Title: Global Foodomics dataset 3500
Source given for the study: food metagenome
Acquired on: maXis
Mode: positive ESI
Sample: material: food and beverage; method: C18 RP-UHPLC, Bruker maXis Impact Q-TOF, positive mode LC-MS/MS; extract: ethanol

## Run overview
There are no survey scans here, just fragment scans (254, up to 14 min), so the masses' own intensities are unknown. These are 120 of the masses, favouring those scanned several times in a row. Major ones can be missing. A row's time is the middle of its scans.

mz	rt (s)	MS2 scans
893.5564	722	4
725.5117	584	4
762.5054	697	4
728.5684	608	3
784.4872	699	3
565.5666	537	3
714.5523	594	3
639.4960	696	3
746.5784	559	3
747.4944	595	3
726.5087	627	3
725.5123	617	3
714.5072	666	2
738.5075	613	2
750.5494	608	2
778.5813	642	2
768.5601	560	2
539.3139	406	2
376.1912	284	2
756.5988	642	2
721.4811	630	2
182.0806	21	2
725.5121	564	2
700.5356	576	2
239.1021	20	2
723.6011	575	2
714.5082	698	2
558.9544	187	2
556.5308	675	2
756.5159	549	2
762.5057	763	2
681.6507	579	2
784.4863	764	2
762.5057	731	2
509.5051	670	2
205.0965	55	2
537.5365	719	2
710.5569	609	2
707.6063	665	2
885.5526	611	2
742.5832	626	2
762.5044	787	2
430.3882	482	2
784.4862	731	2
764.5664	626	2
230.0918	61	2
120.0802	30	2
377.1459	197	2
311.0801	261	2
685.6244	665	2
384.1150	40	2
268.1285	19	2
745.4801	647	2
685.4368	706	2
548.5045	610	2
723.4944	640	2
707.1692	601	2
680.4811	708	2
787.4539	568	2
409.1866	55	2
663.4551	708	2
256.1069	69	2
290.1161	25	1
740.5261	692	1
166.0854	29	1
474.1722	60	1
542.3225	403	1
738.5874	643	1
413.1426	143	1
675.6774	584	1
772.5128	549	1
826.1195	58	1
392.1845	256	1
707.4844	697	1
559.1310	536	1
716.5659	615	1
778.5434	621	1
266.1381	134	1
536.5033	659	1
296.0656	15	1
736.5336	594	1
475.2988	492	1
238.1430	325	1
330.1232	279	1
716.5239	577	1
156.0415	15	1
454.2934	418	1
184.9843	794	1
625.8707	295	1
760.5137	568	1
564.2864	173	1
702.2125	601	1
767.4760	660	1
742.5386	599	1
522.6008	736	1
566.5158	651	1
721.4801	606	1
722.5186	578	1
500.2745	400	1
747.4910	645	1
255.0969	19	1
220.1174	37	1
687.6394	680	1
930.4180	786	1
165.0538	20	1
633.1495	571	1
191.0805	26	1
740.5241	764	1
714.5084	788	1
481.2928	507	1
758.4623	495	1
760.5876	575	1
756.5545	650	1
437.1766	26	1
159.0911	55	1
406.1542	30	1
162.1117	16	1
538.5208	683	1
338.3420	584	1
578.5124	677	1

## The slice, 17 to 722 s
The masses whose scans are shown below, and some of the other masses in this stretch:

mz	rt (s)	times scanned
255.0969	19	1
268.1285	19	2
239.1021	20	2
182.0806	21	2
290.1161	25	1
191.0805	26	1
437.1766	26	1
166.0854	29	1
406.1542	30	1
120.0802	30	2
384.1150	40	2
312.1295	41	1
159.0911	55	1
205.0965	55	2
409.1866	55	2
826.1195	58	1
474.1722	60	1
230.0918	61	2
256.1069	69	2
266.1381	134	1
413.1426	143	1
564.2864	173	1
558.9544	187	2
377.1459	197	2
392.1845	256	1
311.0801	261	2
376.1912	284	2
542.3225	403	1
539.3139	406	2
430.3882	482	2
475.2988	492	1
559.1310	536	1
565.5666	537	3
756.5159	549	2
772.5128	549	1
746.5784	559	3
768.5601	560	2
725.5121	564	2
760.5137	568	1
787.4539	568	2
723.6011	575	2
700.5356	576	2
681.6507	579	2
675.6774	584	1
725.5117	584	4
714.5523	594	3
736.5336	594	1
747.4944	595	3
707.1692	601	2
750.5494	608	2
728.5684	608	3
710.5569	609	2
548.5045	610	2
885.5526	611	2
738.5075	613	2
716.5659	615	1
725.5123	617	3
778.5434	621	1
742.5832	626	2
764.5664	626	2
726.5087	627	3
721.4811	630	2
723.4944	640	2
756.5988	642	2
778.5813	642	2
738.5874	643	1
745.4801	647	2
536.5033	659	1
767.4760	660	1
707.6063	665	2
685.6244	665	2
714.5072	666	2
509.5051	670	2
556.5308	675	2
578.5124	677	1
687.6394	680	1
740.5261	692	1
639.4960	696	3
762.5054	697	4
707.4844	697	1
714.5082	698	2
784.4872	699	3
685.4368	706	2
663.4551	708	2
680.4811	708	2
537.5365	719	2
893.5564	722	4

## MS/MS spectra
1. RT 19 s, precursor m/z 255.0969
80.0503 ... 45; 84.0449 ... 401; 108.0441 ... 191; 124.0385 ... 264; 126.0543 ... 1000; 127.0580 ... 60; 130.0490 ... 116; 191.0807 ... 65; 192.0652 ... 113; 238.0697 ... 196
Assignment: Composition C11H15N2O5+; not identified further. Likely class: Carboxylic acids and derivatives.
Peak assignments:
- 238.0697 C11H12NO5+
- 192.0652 C10H10NO3+
- 191.0807 C10H11N2O2+
- 130.0490 C5H8NO3+
- 126.0543 C6H8NO2+
- 124.0385 C6H6NO2+
- 108.0441 C6H6NO+
- 84.0449 C4H6NO+
- 80.0503 C5H6N+

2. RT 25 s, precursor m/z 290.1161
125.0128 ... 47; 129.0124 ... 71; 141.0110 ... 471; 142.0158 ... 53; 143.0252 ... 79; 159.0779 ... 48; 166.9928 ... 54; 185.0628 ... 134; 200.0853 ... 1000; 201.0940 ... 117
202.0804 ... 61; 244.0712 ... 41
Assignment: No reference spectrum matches. Candidate ion formulas, none certain: C11H20N3O4S+, score 0.27.

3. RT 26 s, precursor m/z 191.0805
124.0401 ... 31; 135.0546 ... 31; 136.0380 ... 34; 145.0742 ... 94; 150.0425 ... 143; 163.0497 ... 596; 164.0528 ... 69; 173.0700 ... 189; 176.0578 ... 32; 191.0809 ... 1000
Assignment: Ion C10H11N2O2+, likely [M+H]+ of C10H10N2O2; structure open.
Peak assignments:
- 191.0809 C10H11N2O2+ precursor
- 173.0700 C10H9N2O+
- 163.0497 C8H7N2O2+
- 145.0742 C9H9N2+
- 136.0380 C7H6NO2+
- 135.0546 C7H7N2O+
- 124.0401 C6H6NO2+

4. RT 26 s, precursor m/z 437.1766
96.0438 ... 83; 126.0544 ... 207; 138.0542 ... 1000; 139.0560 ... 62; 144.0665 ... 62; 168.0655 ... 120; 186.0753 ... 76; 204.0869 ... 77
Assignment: Tentatively (NAG)(anMUR)-None, CC(=O)NC1C(OC2C3COC(O3)C(N)C2OC(C)C(=O)O)OC(CO)C(O)C1O or a related isomer (C17H28N2O11, [M+H]+).
Peak assignments:
- 204.0869 C8H14NO5+
- 186.0753 C8H12NO4+
- 168.0655 C8H10NO3+
- 144.0665 C6H10NO3+
- 138.0542 C7H8NO2+
- 126.0544 C6H8NO2+
- 96.0438 C5H6NO+
Structure candidates for C17H28N2O11 [M+H]+, most likely first:
- (NAG)(anMUR)-None, CC(=O)NC1C(OC2C3COC(O3)C(N)C2OC(C)C(=O)O)OC(CO)C(O)C1O 0.20
- other 0.80

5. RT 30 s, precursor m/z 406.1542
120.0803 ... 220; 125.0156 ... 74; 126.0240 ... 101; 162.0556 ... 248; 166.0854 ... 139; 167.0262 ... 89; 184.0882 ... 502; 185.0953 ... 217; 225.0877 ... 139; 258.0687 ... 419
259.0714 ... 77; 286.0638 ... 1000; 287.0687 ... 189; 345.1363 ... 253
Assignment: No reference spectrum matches. No confident formula.

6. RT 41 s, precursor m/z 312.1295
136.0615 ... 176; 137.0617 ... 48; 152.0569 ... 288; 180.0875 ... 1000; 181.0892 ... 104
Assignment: Ion C12H18N5O5+, likely [M+H]+ of C12H17N5O5; structure open. Likely class: Purine nucleosides.
Peak assignments:
- 180.0875 C7H10N5O+
- 152.0569 C5H6N5O+

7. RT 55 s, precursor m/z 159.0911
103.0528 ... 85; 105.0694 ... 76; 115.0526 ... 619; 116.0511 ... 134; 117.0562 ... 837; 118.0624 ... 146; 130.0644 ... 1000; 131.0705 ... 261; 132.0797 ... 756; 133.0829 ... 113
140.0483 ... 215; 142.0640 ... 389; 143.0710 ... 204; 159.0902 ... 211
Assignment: Ion C10H11N2+, likely [M+H]+ of C10H10N2; structure open. Likely class: Indoles and derivatives.
Peak assignments:
- 159.0902 C10H11N2+ precursor
- 142.0640 C10H8N+
- 132.0797 C9H10N+
- 130.0644 C9H8N+
- 115.0526 C9H7+
- 105.0694 C8H9+
- 103.0528 C8H7+
Structure candidates for C10H10N2 [M+H]+, most likely first:
- 1,2,3,4-tetrahydropyrrolo[2,3-b]indole, c1ccc2c3c([nH]c2c1)NCC3 0.39
- 3-(aziridin-2-yl)-1H-indole, c1ccc2c(C3CN3)c[nH]c2c1 0.10
- 2-(1H-indol-3-yl)ethanimine, N=CCc1c[nH]c2ccccc12 0.06
- other 0.45

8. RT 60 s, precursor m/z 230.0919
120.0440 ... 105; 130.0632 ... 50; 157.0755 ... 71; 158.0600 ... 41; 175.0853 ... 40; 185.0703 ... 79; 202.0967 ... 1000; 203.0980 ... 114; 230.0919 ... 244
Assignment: Formula only (level 4): C12H11N3O2, [M+H]+.
Peak assignments:
- 230.0919 C12H12N3O2+ precursor
- 202.0967 C11H12N3O+
- 185.0703 C11H9N2O+
- 175.0853 C10H11N2O+
- 158.0600 C10H8NO+
- 157.0755 C10H9N2+
- 130.0632 C9H8N+
- 120.0440 C7H6NO+

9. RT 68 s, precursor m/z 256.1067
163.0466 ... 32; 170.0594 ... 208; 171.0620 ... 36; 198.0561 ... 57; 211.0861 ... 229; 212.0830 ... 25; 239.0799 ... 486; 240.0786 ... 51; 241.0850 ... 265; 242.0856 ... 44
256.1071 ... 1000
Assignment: Ion C14H14N3O2+, likely [M+H]+ of C14H13N3O2; structure open.
Peak assignments:
- 256.1071 C14H14N3O2+ precursor
- 239.0799 C14H11N2O2+
- 211.0861 C13H11N2O+
- 198.0561 C12H8NO2+
- 170.0594 C11H8NO+

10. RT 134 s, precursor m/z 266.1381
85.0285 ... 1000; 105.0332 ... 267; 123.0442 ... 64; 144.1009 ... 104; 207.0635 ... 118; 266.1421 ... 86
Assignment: Composition C14H20NO4+; not identified further.
Peak assignments:
- 207.0635 C11H11O4+
- 144.1009 C7H14NO2+
- 123.0442 C7H7O2+
- 105.0332 C7H5O+
- 85.0285 C4H5O2+

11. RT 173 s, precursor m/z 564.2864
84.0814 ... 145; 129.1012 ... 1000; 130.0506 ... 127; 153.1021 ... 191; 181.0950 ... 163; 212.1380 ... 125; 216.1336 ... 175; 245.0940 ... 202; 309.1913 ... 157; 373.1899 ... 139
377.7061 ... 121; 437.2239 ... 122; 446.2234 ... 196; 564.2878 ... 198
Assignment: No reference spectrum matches. No confident formula. Small ions: 84.0814 C5H10N+.

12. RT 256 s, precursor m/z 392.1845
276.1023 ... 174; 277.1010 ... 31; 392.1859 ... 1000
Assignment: Best ion formula, uncertain: C22H27NNaO4+. This ion alone may not settle the call.

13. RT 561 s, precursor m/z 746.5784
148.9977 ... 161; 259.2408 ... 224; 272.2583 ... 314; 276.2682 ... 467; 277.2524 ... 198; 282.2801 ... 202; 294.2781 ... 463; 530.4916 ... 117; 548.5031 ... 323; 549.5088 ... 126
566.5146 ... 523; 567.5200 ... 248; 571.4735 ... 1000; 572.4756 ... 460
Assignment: Ion C41H80NO10+, likely [M+H]+ of C41H79NO10; structure open. Likely class: Sphingolipids.
Peak assignments:
- 566.5146 C35H68NO4+
- 548.5031 C35H66NO3+
- 294.2781 C19H36NO+
- 282.2801 C18H36NO+
- 277.2524 C19H33O+
- 276.2682 C19H34N+
- 272.2583 C16H34NO2+
- 259.2408 C19H31+

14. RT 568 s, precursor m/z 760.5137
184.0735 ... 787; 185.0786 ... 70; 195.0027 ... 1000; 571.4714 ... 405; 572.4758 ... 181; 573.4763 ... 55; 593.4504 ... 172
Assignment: Best ion formula, uncertain: C40H75NO10P+.
Peak assignments:
- 571.4714 C37H63O4+
- 195.0027 C5H8O6P+

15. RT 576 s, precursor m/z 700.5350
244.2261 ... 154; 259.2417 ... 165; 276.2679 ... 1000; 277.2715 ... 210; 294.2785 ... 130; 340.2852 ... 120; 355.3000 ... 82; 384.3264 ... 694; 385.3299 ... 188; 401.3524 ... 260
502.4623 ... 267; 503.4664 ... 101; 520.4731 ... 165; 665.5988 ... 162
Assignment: [M+H]+ of HexCer 33:2;O3, C39H73NO9.
Peak assignments:
- 520.4731 C33H62NO3+
- 502.4623 C33H60NO2+
- 384.3264 C26H42NO+
- 355.3000 C25H39O+
- 340.2852 C20H38NO3+
- 294.2785 C19H36NO+
- 276.2679 C19H34N+
- 259.2417 C19H31+
- 244.2261 C14H30NO2+

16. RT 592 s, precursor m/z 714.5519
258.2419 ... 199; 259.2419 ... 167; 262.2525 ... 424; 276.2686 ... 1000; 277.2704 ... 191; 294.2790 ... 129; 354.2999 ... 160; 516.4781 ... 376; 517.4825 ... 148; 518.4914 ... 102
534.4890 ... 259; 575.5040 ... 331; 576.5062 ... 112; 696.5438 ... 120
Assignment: Ion C40H76NO9+, likely [M+H]+ of C40H75NO9; structure open.
Peak assignments:
- 696.5438 C40H74NO8+
- 575.5040 C37H67O4+
- 534.4890 C34H64NO3+
- 518.4914 C34H64NO2+
- 516.4781 C34H62NO2+
- 354.2999 C21H40NO3+
- 294.2790 C19H36NO+
- 276.2686 C19H34N+
- 262.2525 C18H32N+
- 259.2419 C19H31+
- 258.2419 C15H32NO2+

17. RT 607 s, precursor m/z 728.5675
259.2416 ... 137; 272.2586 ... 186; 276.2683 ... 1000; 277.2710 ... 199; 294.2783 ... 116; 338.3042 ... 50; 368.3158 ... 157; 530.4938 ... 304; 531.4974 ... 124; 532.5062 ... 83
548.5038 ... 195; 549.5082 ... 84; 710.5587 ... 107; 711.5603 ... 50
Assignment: [M+H]+ of HexCer 35:2;O3, C41H77NO9.
Peak assignments:
- 710.5587 C41H76NO8+
- 548.5038 C35H66NO3+
- 532.5062 C35H66NO2+
- 530.4938 C35H64NO2+
- 368.3158 C22H42NO3+
- 338.3042 C21H40NO2+
- 294.2783 C19H36NO+
- 276.2683 C19H34N+
- 272.2586 C16H34NO2+
- 259.2416 C19H31+

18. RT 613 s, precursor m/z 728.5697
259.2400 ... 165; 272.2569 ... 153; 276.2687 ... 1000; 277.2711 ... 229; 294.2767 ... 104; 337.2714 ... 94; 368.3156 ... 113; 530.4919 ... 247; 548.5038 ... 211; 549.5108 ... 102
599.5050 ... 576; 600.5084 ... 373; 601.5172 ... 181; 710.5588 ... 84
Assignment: Ion C41H78NO9+, likely [M+H]+ of C41H77NO9; structure open.
Peak assignments:
- 710.5588 C41H76NO8+
- 601.5172 C39H69O4+
- 599.5050 C39H67O4+
- 548.5038 C35H66NO3+
- 530.4919 C35H64NO2+
- 368.3156 C22H42NO3+
- 337.2714 C21H37O3+
- 294.2767 C19H36NO+
- 276.2687 C19H34N+
- 272.2569 C16H34NO2+
- 259.2400 C19H31+

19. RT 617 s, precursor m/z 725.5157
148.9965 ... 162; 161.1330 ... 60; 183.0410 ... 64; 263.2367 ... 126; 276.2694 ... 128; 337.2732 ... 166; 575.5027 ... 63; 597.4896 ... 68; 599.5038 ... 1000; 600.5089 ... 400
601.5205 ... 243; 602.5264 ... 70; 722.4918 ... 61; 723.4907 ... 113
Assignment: Ion C41H74O8P+, likely [M+H]+ of C41H73O8P; structure open.
Peak assignments:
- 601.5205 C39H69O4+
- 599.5038 C39H67O4+
- 575.5027 C37H67O4+
- 337.2732 C21H37O3+
- 263.2367 C18H31O+
- 183.0410 C5H12O5P+
- 161.1330 C12H17+

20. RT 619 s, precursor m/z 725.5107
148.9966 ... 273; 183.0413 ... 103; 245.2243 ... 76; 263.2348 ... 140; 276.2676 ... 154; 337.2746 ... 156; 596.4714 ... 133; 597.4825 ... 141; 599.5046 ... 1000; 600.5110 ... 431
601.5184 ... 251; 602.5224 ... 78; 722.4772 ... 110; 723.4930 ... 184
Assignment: Ion C41H74O8P+, likely [M+H]+ of C41H73O8P; structure open.
Peak assignments:
- 601.5184 C39H69O4+
- 599.5046 C39H67O4+
- 337.2746 C21H37O3+
- 263.2348 C18H31O+
- 245.2243 C18H29+
- 183.0413 C5H12O5P+

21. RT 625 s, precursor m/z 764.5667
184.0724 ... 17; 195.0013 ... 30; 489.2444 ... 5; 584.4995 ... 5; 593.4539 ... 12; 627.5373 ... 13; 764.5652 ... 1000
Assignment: Best ion formula, uncertain: C44H79NO7P+. A better scan would help confirm this.
Peak assignments:
- 627.5373 C41H71O4+
- 593.4539 C32H66O7P+
- 184.0724 C5H15NO4P+

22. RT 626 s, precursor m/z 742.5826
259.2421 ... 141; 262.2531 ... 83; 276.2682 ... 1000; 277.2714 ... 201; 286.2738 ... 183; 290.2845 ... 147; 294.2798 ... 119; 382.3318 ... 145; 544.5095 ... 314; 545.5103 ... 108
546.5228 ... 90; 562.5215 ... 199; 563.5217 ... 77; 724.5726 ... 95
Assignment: [M+H]+ of HexCer 36:2;O3, C42H79NO9.
Peak assignments:
- 724.5726 C42H78NO8+
- 563.5217 C40H67O+
- 562.5215 C36H68NO3+
- 546.5228 C36H68NO2+
- 544.5095 C36H66NO2+
- 382.3318 C23H44NO3+
- 294.2798 C19H36NO+
- 290.2845 C20H36N+
- 286.2738 C17H36NO2+
- 276.2682 C19H34N+
- 262.2531 C18H32N+
- 259.2421 C19H31+

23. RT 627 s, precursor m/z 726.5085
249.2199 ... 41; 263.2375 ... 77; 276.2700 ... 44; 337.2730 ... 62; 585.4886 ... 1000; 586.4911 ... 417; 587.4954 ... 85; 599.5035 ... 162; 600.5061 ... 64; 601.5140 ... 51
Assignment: Fragments are those of a phosphatidylethanolamine. Mass fits PE 35:4, C40H72NO8P, as [M+H]+.
Peak assignments:
- 599.5035 C39H67O4+
- 585.4886 C38H65O4+
- 337.2730 C21H37O3+
- 276.2700 C19H34N+
- 263.2375 C18H31O+
- 249.2199 C17H29O+

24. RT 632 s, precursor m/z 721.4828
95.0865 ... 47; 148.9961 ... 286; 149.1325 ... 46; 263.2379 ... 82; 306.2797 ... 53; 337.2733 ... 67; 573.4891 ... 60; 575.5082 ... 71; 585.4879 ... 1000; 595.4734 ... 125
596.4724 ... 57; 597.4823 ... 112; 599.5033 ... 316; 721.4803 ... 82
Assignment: Ion C39H71NaO8P+, likely [M+Na]+ of C39H71O8P; structure open. A better scan would help confirm this.
Peak assignments:
- 721.4803 C39H71NaO8P+ precursor
- 599.5033 C37H68NaO4+
- 597.4823 C37H66NaO4+
- 263.2379 C18H31O+
- 149.1325 C11H17+
- 148.9961 C2H7NaO4P+
- 95.0865 C7H11+

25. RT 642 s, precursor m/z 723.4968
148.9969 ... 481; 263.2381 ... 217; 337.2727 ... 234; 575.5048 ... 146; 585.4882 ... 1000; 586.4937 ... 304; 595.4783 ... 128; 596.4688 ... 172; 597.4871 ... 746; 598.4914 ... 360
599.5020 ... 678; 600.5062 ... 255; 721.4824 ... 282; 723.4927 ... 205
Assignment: Ion C41H72O8P+, likely [M+H]+ of C41H71O8P; structure open. A better scan would help confirm this.
Peak assignments:
- 723.4927 C41H72O8P+ precursor
- 599.5020 C39H67O4+
- 595.4783 C36H68O4P+
- 585.4882 C38H65O4+
- 575.5048 C37H67O4+
- 337.2727 C21H37O3+
- 263.2381 C18H31O+
Structure candidates for C41H71O8P [M+H]+, most likely first:
- CCC=CCC=CCC=CCCCCCCCC(=O)OC(COC(=O)CCCCCCCC=CCC=CCCCCC)COP(=O)(O)OCC 0.23
- other 0.77

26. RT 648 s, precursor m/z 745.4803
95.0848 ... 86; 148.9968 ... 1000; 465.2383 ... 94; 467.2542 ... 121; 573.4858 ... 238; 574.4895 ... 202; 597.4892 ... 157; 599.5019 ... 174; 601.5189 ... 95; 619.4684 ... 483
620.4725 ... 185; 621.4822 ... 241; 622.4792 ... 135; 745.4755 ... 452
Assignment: Ion C41H71NaO8P+, likely [M+Na]+ of C41H71O8P; structure open.
Peak assignments:
- 745.4755 C41H71NaO8P+ precursor
- 621.4822 C39H66NaO4+
- 148.9968 C2H7NaO4P+
- 95.0848 C7H11+

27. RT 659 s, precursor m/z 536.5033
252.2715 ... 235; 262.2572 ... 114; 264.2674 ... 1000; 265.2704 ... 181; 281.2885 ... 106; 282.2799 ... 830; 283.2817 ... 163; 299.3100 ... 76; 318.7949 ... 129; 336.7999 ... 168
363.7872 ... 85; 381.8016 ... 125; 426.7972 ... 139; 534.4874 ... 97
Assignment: Lipid: Cer 18:1;O2/16:1 (C34H65NO3, [M+H]+).
Peak assignments:
- 282.2799 C18H36NO+
- 264.2674 C18H34N+

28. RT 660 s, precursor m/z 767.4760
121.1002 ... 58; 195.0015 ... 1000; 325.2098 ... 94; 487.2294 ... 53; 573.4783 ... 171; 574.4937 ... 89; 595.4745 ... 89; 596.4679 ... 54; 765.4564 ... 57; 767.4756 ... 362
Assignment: Ion C40H73NaO10P+, likely [M+Na]+ of C40H73O10P; structure open.
Peak assignments:
- 767.4756 C40H73NaO10P+ precursor
- 195.0015 C3H9NaO6P+
- 121.1002 C9H13+

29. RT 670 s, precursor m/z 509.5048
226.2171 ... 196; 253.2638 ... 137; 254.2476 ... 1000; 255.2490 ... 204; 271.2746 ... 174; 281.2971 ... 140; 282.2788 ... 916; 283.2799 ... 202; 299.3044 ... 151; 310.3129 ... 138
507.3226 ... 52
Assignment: Tentatively N-[2-(tetradecanoylamino)ethyl]hexadecanamide, CCCCCCCCCCCCCCCC(=O)NCCNC(=O)CCCCCCCCCCCCC or a related isomer (C32H64N2O2, [M+H]+).
Peak assignments:
- 299.3044 C18H39N2O+
- 282.2788 C18H36NO+
- 281.2971 C18H37N2+
- 271.2746 C16H35N2O+
- 254.2476 C16H32NO+
- 253.2638 C16H33N2+
- 226.2171 C14H28NO+

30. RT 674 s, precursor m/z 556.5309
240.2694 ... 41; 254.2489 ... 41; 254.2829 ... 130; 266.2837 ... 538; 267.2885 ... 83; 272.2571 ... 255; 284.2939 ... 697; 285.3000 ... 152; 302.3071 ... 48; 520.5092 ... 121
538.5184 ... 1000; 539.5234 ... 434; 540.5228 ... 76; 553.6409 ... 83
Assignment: Likely the lipid Cer 34:0;O3 (C34H69NO4, [M+H]+).
Peak assignments:
- 538.5184 C34H68NO3+
- 520.5092 C34H66NO2+
- 302.3071 C18H40NO2+
- 284.2939 C18H38NO+
- 272.2571 C16H34NO2+
- 266.2837 C18H36N+
- 254.2829 C17H36N+
- 254.2489 C16H32NO+
- 240.2694 C16H34N+

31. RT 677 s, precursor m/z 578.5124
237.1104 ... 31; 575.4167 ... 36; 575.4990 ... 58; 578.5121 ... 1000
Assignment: Comes out with scan 30, and together they fit one molecule, C34H69NO4, as [M+H]+ there and [M+Na]+ here. The ion is then C34H69NNaO4+.

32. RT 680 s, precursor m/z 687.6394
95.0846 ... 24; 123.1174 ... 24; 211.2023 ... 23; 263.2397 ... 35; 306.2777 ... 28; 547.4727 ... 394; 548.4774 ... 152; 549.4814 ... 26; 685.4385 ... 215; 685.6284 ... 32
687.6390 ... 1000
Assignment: Ion C42H84N2NaO3+, likely [M+Na]+ of C42H84N2O3; structure open. This ion alone may not settle the call.
Peak assignments:
- 687.6390 C42H84N2NaO3+ precursor
- 547.4727 C32H64N2NaO3+
- 123.1174 C9H15+

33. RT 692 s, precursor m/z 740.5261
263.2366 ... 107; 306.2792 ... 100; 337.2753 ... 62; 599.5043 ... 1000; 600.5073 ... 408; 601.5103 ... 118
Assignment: [M+H]+ of PE 36:4, C41H74NO8P (rule-based lipid annotation). Only the total of carbons and double bonds is known.
Peak assignments:
- 599.5043 C39H67O4+
- 306.2792 C20H36NO+
- 263.2366 C18H31O+

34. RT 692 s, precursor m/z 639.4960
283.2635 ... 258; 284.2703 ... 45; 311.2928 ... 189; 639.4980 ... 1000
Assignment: Best ion formula, uncertain: C41H67O5+.
Peak assignments:
- 639.4980 C41H67O5+ precursor
- 311.2928 C20H39O2+
- 283.2635 C18H35O2+

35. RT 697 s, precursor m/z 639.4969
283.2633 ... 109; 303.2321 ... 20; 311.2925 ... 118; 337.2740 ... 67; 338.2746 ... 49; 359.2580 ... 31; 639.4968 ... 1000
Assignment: Best ion formula, uncertain: C41H67O5+.
Peak assignments:
- 639.4968 C41H67O5+ precursor
- 359.2580 C23H35O3+
- 337.2740 C21H37O3+
- 311.2925 C20H39O2+
- 303.2321 C20H31O2+
- 283.2633 C18H35O2+

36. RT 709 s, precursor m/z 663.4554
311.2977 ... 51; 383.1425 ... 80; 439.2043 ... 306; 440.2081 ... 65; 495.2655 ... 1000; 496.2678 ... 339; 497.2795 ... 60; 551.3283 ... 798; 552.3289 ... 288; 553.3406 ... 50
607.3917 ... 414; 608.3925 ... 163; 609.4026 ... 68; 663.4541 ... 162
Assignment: Level 2: Tris(2,4-di-tert-butylphenyl)phosphate | C42H63O4P | [M+H]+ | CC(C)(C)c1ccc(OP(=O)(Oc2ccc(C(C)(C)C)cc2C(C)(C)C)Oc2ccc(C(C)(C)C)cc2C(C)(C)C)c(C(C)(C)C)c1.
Peak assignments:
- 663.4541 C42H64O4P+ precursor
- 609.4026 C38H58O4P+
- 607.3917 C38H56O4P+
- 553.3406 C34H50O4P+
- 551.3283 C34H48O4P+
- 495.2655 C30H40O4P+
- 439.2043 C26H32O4P+
- 383.1425 C22H24O4P+

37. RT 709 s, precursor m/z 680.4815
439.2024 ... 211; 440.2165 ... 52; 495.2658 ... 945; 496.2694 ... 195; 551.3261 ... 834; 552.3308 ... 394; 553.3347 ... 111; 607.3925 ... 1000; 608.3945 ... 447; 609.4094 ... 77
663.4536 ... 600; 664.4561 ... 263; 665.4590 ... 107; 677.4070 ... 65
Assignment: Comes out with scan 36, and the two masses fit one molecule, C42H63O4P, as [M+H]+ there and [M+NH4]+ here. [M+NH4]+ of C42H63O4P, probably Tris(2,4-di-tert-butylphenyl)phosphate, CC(C)(C)c1ccc(OP(=O)(Oc2ccc(C(C)(C)C)cc2C(C)(C)C)Oc2ccc(C(C)(C)C)cc2C(C)(C)C)c(C(C)(C)C)c1.
Peak assignments:
- 663.4536 C42H64O4P+
- 609.4094 C38H58O4P+
- 607.3925 C38H56O4P+
- 551.3261 C34H48O4P+
- 495.2658 C30H40O4P+
- 439.2024 C26H32O4P+
Structure candidates for C42H63O4P [M+NH4]+, most likely first:
- Tris(2,4-di-tert-butylphenyl)phosphate, CC(C)(C)c1ccc(OP(=O)(Oc2ccc(C(C)(C)C)cc2C(C)(C)C)Oc2ccc(C(C)(C)C)cc2C(C)(C)C)c(C(C)(C)C)c1 0.80
- other 0.20

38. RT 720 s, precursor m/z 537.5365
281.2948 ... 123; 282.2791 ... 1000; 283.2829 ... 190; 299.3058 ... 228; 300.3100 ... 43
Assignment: Tentatively N-[2-(hexadecanoylamino)ethyl]hexadecanamide, CCCCCCCCCCCCCCCC(=O)NCCNC(=O)CCCCCCCCCCCCCCC or a related isomer (C34H68N2O2, [M+H]+). Likely class: Fatty Acyls.
Peak assignments:
- 299.3058 C18H39N2O+
- 282.2791 C18H36NO+
- 281.2948 C18H37N2+

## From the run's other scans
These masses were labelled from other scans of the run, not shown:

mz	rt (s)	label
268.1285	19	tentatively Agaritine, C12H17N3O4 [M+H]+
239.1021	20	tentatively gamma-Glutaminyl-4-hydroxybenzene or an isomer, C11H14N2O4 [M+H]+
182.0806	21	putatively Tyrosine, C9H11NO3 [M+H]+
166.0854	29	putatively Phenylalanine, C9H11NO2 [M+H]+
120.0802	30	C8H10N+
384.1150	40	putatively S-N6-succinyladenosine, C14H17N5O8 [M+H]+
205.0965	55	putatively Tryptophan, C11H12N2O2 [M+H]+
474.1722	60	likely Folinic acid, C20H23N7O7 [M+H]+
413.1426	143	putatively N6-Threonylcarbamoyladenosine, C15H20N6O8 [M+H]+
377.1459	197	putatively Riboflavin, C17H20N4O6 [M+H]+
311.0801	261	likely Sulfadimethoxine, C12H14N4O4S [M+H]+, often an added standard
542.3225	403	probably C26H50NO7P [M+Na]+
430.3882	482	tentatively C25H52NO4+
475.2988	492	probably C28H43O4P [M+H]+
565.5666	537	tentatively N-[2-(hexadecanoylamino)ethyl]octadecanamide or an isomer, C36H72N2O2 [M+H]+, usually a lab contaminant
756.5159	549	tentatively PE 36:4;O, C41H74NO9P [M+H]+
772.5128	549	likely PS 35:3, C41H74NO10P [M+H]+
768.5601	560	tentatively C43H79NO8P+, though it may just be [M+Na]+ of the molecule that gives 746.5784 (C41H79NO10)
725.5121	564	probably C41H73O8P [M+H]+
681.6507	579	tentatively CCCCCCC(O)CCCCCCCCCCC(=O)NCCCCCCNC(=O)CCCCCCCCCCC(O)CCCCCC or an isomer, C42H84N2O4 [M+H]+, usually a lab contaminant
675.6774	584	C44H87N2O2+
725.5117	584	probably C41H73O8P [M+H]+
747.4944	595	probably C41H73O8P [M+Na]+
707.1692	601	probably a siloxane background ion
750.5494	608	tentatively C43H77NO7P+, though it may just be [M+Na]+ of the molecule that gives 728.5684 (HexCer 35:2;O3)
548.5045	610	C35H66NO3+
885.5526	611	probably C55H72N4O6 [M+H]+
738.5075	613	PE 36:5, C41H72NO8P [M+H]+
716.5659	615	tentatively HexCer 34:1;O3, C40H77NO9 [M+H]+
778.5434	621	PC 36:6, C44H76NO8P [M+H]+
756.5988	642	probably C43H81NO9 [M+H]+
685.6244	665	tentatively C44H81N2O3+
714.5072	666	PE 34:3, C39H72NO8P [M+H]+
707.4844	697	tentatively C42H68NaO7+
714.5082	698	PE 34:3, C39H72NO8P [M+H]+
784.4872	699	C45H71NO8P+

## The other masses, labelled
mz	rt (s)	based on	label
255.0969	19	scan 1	C11H15N2O5+
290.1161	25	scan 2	not assigned
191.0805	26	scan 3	probably C10H10N2O2 [M+H]+
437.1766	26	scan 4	tentatively (NAG)(anMUR)-None or an isomer, C17H28N2O11 [M+H]+
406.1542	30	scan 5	not assigned
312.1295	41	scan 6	probably C12H17N5O5 [M+H]+
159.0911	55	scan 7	probably C10H10N2 [M+H]+
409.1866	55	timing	probably [2M+H]+ of the molecule that gives 205.0965 (putatively Tryptophan)
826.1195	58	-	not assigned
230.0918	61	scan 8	probably C12H11N3O2 [M+H]+
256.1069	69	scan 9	probably C14H13N3O2 [M+H]+
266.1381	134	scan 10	C14H20NO4+
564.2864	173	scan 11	not assigned
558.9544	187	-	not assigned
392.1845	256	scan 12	tentatively C22H27NNaO4+
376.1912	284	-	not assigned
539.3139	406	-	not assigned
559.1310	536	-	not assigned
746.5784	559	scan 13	probably C41H79NO10 [M+H]+
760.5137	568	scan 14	tentatively C40H75NO10P+
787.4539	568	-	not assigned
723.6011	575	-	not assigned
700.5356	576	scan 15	HexCer 33:2;O3, C39H73NO9 [M+H]+
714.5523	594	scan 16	probably C40H75NO9 [M+H]+
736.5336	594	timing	probably [M+Na]+ of the molecule that gives 714.5523 (C40H75NO9)
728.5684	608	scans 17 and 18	HexCer 35:2;O3, C41H77NO9 [M+H]+
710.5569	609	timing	probably [M+H-H2O]+ of the molecule that gives 728.5684 (HexCer 35:2;O3)
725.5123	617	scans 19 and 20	probably C41H73O8P [M+H]+
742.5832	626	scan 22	HexCer 36:2;O3, C42H79NO9 [M+H]+
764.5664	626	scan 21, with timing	tentatively C44H79NO7P+, though it may just be [M+Na]+ of the molecule that gives 742.5832 (HexCer 36:2;O3)
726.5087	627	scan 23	PE 35:4, C40H72NO8P [M+H]+
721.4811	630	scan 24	probably C39H71O8P [M+Na]+
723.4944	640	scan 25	probably C41H71O8P [M+H]+
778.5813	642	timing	probably [M+Na]+ of the molecule that gives 756.5988 (C43H81NO9)
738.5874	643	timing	probably [M+H-H2O]+ of the molecule that gives 756.5988 (C43H81NO9)
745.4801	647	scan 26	probably C41H71O8P [M+Na]+
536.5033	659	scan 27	Cer 18:1;O2/16:1, C34H65NO3 [M+H]+
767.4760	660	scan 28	probably C40H73O10P [M+Na]+
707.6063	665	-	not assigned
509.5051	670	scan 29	tentatively N-[2-(tetradecanoylamino)ethyl]hexadecanamide or an isomer, C32H64N2O2 [M+H]+, usually a lab contaminant
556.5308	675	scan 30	likely Cer 34:0;O3, C34H69NO4 [M+H]+
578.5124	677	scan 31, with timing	probably [M+Na]+ of the molecule that gives 556.5308 (likely Cer 34:0;O3)
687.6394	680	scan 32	probably C42H84N2O3 [M+Na]+
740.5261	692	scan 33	PE 36:4, C41H74NO8P [M+H]+
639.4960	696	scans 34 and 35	tentatively C41H67O5+
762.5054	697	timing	probably [M+Na]+ of the molecule that gives 740.5261 (PE 36:4)
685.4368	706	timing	probably [M+Na]+ of the molecule that gives 663.4551 (putatively Tris(2,4-di-tert-butylphenyl)phosphate), usually a lab contaminant
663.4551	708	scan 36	putatively Tris(2,4-di-tert-butylphenyl)phosphate, C42H63O4P [M+H]+, usually a lab contaminant
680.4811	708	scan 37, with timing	probably [M+NH4]+ of the molecule that gives 663.4551 (putatively Tris(2,4-di-tert-butylphenyl)phosphate), usually a lab contaminant
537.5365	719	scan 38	tentatively N-[2-(hexadecanoylamino)ethyl]hexadecanamide or an isomer, C34H68N2O2 [M+H]+, usually a lab contaminant
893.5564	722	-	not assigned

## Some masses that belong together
- At 55 s, 2 masses probably come from one molecule, putatively Tryptophan (C11H12N2O2): 205.0965 [M+H]+ and 409.1866 [2M+H]+.
- At 594 s, 2 masses probably come from one molecule, C40H75NO9: 714.5523 [M+H]+ and 736.5336 [M+Na]+.
- At 608 s, 2 masses probably come from one molecule, HexCer 35:2;O3 (C41H77NO9): 728.5684 [M+H]+ and 710.5569 [M+H-H2O]+.
- At 642 s, 3 masses probably come from one molecule, C43H81NO9: 756.5988 [M+H]+, 778.5813 [M+Na]+ and 738.5874 [M+H-H2O]+.
- At 675 s, 2 masses probably come from one molecule, likely Cer 34:0;O3 (C34H69NO4): 556.5308 [M+H]+ and 578.5124 [M+Na]+.
- At 692 s, 2 masses probably come from one molecule, PE 36:4 (C41H74NO8P): 740.5261 [M+H]+ and 762.5054 [M+Na]+.
- At 708 s, 3 masses probably come from one molecule, putatively Tris(2,4-di-tert-butylphenyl)phosphate (C42H63O4P), usually a lab contaminant: 663.4551 [M+H]+, 685.4368 [M+Na]+ and 680.4811 [M+NH4]+.